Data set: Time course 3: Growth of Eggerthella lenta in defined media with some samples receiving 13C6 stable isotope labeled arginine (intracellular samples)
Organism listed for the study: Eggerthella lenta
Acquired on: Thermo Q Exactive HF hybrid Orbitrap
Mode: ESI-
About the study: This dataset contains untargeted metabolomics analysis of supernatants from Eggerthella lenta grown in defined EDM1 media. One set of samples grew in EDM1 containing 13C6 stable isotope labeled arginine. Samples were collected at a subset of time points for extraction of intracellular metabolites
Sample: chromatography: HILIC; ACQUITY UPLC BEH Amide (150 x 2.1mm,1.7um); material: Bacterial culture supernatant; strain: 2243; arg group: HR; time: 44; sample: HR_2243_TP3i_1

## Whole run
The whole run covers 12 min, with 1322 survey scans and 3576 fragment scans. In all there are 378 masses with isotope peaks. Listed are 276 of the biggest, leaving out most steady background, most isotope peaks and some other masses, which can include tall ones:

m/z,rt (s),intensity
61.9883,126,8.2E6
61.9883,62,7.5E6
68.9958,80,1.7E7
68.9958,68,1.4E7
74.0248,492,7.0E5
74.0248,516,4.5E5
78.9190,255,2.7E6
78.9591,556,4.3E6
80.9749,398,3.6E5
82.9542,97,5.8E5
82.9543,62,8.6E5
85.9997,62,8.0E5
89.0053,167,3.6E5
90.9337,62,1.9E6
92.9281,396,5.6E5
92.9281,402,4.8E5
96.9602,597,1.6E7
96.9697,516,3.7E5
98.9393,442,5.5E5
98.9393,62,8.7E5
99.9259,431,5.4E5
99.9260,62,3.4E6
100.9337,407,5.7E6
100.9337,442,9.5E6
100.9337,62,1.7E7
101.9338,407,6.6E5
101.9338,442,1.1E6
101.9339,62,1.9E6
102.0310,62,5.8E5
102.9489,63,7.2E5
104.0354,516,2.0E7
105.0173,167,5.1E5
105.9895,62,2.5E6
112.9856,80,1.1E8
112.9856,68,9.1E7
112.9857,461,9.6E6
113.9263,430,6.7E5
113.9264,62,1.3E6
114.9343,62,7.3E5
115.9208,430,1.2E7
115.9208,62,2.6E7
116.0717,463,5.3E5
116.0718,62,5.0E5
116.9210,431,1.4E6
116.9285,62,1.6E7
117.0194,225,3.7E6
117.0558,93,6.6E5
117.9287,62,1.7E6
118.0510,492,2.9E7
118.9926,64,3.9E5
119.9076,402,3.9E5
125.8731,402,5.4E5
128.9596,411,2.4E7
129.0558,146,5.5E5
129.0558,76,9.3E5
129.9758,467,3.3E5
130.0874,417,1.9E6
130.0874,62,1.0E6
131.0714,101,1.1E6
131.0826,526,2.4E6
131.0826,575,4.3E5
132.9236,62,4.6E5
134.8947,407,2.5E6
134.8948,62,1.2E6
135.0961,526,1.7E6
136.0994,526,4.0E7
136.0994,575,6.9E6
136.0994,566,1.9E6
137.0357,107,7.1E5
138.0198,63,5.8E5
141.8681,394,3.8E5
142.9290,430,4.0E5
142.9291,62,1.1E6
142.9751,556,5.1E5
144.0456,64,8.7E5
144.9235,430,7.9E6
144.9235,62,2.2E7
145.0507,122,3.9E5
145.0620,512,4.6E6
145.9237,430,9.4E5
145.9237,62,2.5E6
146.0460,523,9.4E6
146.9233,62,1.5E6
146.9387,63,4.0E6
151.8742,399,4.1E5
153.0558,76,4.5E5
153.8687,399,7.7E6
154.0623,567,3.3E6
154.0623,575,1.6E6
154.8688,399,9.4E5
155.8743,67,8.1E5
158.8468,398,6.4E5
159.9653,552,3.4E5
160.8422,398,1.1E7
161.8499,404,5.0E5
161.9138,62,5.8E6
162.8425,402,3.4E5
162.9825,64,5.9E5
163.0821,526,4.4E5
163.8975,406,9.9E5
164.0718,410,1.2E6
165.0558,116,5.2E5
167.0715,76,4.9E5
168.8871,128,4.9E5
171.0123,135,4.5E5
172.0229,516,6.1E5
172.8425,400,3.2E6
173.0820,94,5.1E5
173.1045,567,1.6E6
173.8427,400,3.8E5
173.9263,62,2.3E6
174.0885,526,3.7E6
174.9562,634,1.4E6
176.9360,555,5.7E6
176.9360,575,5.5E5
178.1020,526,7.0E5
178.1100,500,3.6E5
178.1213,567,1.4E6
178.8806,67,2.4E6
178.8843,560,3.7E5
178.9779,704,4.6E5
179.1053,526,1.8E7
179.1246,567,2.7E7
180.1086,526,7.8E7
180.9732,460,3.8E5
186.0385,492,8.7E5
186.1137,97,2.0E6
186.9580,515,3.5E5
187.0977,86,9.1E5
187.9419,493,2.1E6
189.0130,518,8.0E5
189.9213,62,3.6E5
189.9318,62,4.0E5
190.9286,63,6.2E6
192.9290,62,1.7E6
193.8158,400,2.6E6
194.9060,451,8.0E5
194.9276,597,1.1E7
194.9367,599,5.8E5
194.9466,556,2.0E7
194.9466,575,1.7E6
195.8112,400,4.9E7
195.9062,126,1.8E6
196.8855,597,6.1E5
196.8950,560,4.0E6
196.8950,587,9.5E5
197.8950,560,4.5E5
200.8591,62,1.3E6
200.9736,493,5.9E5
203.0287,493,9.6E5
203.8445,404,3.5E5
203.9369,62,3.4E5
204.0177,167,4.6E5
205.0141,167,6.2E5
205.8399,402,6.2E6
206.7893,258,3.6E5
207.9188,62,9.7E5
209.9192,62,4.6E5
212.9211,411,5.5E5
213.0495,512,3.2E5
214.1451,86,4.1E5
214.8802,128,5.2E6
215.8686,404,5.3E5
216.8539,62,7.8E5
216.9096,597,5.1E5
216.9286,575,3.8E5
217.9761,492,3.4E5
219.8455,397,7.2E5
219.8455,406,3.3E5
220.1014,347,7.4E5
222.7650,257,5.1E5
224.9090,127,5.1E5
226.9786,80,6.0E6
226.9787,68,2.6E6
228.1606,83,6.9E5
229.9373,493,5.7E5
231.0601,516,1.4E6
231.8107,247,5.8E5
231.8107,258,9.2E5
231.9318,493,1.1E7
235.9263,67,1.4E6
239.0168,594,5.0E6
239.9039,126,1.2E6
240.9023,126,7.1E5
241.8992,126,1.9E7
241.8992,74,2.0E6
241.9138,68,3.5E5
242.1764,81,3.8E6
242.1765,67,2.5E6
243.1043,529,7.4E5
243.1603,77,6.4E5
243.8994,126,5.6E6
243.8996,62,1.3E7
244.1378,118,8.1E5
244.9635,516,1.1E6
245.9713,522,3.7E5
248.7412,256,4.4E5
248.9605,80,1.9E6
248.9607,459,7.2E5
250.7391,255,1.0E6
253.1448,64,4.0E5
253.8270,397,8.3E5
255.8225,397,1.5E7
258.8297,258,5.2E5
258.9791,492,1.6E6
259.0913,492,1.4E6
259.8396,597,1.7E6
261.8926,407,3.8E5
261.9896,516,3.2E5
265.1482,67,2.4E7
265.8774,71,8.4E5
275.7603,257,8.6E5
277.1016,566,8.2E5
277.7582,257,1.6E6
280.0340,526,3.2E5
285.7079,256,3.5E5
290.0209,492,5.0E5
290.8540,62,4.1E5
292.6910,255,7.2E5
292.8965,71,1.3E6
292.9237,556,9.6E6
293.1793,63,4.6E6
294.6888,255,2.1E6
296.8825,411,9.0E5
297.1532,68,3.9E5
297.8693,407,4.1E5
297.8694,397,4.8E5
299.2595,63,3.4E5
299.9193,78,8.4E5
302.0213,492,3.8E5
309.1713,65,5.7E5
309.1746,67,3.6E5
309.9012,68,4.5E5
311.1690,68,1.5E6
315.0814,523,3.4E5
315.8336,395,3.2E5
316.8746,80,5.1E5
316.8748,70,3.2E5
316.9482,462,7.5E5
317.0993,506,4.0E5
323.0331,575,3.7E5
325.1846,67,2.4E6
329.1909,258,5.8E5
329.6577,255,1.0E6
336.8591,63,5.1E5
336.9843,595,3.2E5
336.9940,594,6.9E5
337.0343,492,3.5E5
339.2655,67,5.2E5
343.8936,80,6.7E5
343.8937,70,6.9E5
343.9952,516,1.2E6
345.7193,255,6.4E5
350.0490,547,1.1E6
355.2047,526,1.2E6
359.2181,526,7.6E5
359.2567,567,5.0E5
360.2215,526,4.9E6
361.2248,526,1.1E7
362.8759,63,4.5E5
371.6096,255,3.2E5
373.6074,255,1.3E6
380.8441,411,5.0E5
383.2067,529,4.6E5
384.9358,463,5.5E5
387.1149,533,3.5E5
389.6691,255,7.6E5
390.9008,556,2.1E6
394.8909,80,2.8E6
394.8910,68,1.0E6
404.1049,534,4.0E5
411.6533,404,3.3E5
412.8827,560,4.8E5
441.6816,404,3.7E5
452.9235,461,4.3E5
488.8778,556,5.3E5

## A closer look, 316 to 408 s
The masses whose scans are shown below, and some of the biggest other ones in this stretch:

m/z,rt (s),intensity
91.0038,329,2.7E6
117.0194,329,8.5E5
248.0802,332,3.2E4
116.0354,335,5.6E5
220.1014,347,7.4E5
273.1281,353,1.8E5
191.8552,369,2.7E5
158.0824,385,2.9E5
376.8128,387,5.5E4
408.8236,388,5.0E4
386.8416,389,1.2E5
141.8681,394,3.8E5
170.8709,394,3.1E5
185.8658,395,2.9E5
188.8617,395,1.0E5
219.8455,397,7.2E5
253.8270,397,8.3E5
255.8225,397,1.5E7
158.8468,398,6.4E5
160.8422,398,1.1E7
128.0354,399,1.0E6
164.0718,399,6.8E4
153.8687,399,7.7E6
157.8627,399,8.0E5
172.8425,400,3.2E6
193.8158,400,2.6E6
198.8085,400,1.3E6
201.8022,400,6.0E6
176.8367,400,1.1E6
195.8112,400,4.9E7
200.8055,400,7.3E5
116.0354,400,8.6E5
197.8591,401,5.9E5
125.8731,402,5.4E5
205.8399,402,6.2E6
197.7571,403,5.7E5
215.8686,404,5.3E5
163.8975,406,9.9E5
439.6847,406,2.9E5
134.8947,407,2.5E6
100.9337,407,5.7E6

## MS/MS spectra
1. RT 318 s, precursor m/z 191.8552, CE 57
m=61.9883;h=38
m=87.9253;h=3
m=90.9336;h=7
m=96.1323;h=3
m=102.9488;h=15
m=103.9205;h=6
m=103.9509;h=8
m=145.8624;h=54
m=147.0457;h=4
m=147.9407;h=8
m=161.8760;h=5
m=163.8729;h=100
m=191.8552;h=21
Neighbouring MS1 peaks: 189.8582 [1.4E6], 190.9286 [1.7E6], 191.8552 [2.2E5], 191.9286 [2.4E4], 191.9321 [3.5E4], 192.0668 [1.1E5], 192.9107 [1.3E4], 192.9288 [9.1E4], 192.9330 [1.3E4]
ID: Reads as inorganic or metal-containing ion.

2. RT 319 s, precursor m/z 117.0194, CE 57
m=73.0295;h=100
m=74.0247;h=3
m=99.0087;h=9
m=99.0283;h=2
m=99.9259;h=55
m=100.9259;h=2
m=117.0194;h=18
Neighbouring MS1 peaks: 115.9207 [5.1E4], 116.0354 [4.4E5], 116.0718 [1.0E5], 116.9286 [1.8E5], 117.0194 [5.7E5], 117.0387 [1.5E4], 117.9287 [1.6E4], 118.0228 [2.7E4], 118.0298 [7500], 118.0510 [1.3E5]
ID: Likely Succinic acid, O=C(O)CCC(=O)O (C4H6O4, [M-H]-).
Candidates for C4H6O4 [M-H]-, with the chance of each:
  Succinic acid, O=C(O)CCC(=O)O, p=0.75
  not listed, p=0.25
Peak formulas, by exact mass:
  m/z 73.0295 C3H5O2- (CO2 lost)
  m/z 99.0087 C4H3O3- (H2O lost)
  m/z 117.0194 precursor

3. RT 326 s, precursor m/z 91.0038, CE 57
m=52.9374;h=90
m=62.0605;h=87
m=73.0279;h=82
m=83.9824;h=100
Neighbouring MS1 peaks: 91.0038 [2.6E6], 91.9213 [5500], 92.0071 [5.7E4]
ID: Best ion formula, uncertain: C2H3O4-. Much of the strong signal is not assigned to this ion.

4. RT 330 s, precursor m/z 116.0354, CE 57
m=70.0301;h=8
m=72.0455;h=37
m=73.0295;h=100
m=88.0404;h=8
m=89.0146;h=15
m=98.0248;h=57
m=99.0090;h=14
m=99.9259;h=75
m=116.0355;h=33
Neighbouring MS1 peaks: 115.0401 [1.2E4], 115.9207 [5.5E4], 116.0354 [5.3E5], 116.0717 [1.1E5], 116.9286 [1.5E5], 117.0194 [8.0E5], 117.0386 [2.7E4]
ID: The ion is C4H6NO3-.
Peak formulas, by exact mass:
  m/z 70.0301 C3H4NO- (CH2O2 lost)
  m/z 72.0455 C3H6NO- (CO2 lost)
  m/z 73.0295 C3H5O2- (HNCO lost)
  m/z 88.0404 C3H6NO2- (CO lost)
  m/z 98.0248 C4H4NO2- (H2O lost)
  m/z 99.0090 C4H3O3- (NH3 lost)
  m/z 116.0355 precursor

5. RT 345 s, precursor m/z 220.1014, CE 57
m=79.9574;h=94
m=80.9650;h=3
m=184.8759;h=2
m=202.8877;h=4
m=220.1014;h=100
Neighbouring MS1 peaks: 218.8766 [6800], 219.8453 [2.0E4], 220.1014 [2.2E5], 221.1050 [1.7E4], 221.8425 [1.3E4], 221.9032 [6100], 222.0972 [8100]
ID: Ion C9H18NO3S-, likely [M-H]- of C9H19NO3S; structure open.
Candidates for C9H19NO3S [M-H]-, with the chance of each:
  CAPS, O=S(=O)(O)CCCNC1CCCCC1, p=0.46
  C[N+]1(CCCS(=O)(=O)[O-])CCCCC1, p=0.07
  not listed, p=0.47

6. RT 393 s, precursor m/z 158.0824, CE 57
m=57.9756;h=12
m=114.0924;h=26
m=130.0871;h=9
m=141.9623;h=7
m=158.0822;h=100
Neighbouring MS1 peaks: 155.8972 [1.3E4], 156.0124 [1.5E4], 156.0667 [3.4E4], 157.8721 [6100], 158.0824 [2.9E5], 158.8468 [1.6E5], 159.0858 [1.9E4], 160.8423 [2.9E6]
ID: Ion C7H12NO3-, likely [M-H]- of C7H13NO3; structure open.
Candidates for C7H13NO3 [M-H]-, with the chance of each:
  2-formamido-4-methylpentanoic acid, CC(C)CC(NC=O)C(=O)O, p=0.24
  2-formamido-3-methylpentanoic acid, CCC(C)C(NC=O)C(=O)O, p=0.03
  not listed, p=0.73
Peak formulas, by exact mass:
  m/z 114.0924 C6H12NO- (CO2 lost)
  m/z 130.0871 C6H12NO2- (CO lost)
  m/z 158.0822 precursor

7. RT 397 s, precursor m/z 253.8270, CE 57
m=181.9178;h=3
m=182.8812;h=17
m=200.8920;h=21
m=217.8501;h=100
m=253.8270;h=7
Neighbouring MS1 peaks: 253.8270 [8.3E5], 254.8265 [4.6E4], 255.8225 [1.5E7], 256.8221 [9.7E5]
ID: Reads as inorganic or metal-containing ion.

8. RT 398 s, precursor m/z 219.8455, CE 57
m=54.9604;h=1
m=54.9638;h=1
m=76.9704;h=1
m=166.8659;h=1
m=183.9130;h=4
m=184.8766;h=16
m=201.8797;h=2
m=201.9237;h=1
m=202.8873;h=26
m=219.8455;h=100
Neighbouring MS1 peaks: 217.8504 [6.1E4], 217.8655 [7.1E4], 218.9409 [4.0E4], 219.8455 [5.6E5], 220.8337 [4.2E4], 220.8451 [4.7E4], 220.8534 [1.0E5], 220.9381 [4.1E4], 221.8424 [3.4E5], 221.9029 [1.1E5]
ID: Reads as inorganic or metal-containing ion.

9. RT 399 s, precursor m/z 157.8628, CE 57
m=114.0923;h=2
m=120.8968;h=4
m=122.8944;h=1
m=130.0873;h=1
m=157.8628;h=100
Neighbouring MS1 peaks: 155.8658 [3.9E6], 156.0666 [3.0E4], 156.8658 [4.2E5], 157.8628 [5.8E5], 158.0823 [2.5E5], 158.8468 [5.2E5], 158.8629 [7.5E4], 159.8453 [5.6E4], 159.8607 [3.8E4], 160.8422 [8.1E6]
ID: Reads as inorganic or metal-containing ion. A better scan would help confirm this.

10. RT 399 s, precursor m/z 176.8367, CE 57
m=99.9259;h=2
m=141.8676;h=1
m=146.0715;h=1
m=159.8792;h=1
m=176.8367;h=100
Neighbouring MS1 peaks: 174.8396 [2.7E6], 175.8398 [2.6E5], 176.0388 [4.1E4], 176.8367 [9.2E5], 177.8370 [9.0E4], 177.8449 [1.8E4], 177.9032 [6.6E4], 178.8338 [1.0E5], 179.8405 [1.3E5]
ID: Reads as inorganic or metal-containing ion.

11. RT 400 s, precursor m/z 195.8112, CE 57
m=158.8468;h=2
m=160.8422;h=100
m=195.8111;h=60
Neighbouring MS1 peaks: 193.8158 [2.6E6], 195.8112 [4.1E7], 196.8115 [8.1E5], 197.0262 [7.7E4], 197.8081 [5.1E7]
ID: Reads as inorganic or metal-containing ion. A better scan would help confirm this.

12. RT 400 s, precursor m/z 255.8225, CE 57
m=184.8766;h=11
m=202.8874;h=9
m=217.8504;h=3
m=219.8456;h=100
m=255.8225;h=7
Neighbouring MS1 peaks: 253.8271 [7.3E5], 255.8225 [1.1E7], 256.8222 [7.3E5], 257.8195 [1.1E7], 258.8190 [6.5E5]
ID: Reads as inorganic or metal-containing ion.

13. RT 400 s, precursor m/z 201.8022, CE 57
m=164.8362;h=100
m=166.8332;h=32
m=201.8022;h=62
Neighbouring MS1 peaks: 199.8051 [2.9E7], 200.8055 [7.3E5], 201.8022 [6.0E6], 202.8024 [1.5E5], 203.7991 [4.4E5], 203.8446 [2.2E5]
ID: Reads as inorganic or metal-containing ion.

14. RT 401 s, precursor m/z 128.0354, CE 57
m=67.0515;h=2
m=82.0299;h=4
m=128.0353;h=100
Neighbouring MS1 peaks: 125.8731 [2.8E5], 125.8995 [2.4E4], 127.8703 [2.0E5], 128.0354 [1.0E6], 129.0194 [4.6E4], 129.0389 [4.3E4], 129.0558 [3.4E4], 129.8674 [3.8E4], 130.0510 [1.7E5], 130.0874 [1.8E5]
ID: The ion is C5H6NO3-. A better scan would help confirm this.
Peak formulas, by exact mass:
  m/z 82.0299 C4H4NO- (CH2O2 lost)
  m/z 128.0353 precursor

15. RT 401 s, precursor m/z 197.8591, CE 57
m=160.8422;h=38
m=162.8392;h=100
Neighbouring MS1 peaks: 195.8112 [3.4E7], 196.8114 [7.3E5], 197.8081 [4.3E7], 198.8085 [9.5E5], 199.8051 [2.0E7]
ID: Reads as inorganic or metal-containing ion. The spectrum may be mixed.

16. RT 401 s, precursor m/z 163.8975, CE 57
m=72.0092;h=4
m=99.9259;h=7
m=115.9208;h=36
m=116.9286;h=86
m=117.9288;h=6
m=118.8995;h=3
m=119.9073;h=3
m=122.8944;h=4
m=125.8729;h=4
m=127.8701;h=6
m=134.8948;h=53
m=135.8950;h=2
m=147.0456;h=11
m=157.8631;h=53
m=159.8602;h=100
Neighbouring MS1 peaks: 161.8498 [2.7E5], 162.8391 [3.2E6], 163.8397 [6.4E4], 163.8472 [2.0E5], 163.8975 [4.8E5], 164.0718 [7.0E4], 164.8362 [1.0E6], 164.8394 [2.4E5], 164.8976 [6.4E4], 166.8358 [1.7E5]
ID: Reads as inorganic or metal-containing ion.

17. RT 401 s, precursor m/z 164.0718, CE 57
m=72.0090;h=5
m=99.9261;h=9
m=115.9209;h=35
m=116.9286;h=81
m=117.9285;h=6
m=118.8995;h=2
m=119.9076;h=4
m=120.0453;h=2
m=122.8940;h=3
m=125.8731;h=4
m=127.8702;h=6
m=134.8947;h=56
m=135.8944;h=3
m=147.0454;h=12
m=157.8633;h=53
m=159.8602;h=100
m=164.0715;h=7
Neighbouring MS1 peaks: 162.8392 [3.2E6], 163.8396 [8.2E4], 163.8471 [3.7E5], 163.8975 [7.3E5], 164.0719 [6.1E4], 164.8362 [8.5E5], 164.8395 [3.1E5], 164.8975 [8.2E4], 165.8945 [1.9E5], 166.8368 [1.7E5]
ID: The ion is C9H10NO2-. Much of the strong signal is not assigned to this ion. The spectrum may be mixed.

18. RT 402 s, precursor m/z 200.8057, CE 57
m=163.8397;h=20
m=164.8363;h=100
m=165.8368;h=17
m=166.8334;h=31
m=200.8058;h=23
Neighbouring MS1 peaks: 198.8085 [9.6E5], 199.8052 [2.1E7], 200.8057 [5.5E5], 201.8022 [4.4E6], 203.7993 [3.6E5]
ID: Reads as inorganic or metal-containing ion.

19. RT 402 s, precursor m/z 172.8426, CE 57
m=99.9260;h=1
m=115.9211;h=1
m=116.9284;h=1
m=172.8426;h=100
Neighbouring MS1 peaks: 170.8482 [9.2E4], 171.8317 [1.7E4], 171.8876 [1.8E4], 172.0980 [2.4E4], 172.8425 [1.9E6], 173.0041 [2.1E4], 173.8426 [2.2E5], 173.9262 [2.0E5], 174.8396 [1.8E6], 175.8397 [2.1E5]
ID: Reads as inorganic or metal-containing ion.

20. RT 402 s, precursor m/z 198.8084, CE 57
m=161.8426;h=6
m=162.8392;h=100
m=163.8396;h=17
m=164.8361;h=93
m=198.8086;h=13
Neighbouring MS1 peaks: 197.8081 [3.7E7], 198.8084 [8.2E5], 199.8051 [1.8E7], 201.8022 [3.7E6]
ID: Reads as inorganic or metal-containing ion.

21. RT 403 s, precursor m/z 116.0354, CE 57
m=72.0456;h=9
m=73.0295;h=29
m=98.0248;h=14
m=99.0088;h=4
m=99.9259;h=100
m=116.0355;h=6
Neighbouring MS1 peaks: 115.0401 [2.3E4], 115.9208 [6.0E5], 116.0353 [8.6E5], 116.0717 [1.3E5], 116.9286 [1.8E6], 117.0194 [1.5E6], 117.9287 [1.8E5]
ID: The ion is C4H6NO3-. Much of the strong signal is not assigned to this ion.

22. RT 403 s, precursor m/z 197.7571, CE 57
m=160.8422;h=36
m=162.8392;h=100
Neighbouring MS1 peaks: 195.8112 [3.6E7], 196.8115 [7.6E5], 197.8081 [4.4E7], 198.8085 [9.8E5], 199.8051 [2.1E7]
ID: Reads as inorganic or metal-containing ion. The spectrum may be mixed.

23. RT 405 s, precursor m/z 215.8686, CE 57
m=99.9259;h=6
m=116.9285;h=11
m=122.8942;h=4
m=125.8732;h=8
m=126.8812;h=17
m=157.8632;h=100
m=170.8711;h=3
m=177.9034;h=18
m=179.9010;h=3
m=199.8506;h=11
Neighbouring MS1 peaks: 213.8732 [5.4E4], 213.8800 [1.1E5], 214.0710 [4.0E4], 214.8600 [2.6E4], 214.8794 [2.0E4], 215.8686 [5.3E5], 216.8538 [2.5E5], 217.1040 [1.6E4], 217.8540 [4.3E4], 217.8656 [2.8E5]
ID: Reads as inorganic or metal-containing ion.

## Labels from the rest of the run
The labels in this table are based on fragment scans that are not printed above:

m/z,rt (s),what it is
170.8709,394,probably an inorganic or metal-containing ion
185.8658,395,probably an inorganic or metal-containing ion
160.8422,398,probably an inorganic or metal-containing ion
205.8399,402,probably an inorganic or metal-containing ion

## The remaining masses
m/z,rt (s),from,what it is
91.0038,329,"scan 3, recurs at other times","tentatively C2H3O4- (the spectrum may be mixed) (perhaps background, or a peak's tail)"
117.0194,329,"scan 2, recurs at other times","likely Succinic acid, C4H6O4 [M-H]- (perhaps background, or a peak's tail)"
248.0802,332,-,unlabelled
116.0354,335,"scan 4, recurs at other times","C4H6NO3- (perhaps background, or a peak's tail)"
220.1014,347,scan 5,probably C9H19NO3S [M-H]-
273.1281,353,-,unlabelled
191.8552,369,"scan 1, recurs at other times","probably an inorganic or metal-containing ion (perhaps background, or a peak's tail)"
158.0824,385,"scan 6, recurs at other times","probably C7H13NO3 [M-H]- (perhaps background, or a peak's tail)"
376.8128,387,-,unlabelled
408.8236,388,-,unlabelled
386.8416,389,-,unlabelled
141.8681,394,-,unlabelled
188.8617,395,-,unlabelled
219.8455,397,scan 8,probably an inorganic or metal-containing ion
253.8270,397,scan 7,probably an inorganic or metal-containing ion
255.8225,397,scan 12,probably an inorganic or metal-containing ion
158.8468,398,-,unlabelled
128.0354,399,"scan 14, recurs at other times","probably C5H6NO3- (perhaps background, or a peak's tail)"
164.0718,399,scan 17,probably C9H10NO2- (the spectrum may be mixed)
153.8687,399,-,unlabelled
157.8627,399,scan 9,probably an inorganic or metal-containing ion
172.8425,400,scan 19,probably an inorganic or metal-containing ion
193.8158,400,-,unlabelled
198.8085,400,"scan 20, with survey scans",probably an isotope peak of 195.8112
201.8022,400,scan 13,probably an inorganic or metal-containing ion
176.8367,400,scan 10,probably an inorganic or metal-containing ion
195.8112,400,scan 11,probably an inorganic or metal-containing ion
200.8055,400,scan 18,probably an inorganic or metal-containing ion
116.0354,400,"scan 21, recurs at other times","probably C4H6NO3- (the spectrum may be mixed) (perhaps background, or a peak's tail)"
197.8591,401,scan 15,probably an inorganic or metal-containing ion
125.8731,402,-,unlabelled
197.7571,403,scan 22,probably an inorganic or metal-containing ion
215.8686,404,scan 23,probably an inorganic or metal-containing ion
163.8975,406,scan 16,probably an inorganic or metal-containing ion
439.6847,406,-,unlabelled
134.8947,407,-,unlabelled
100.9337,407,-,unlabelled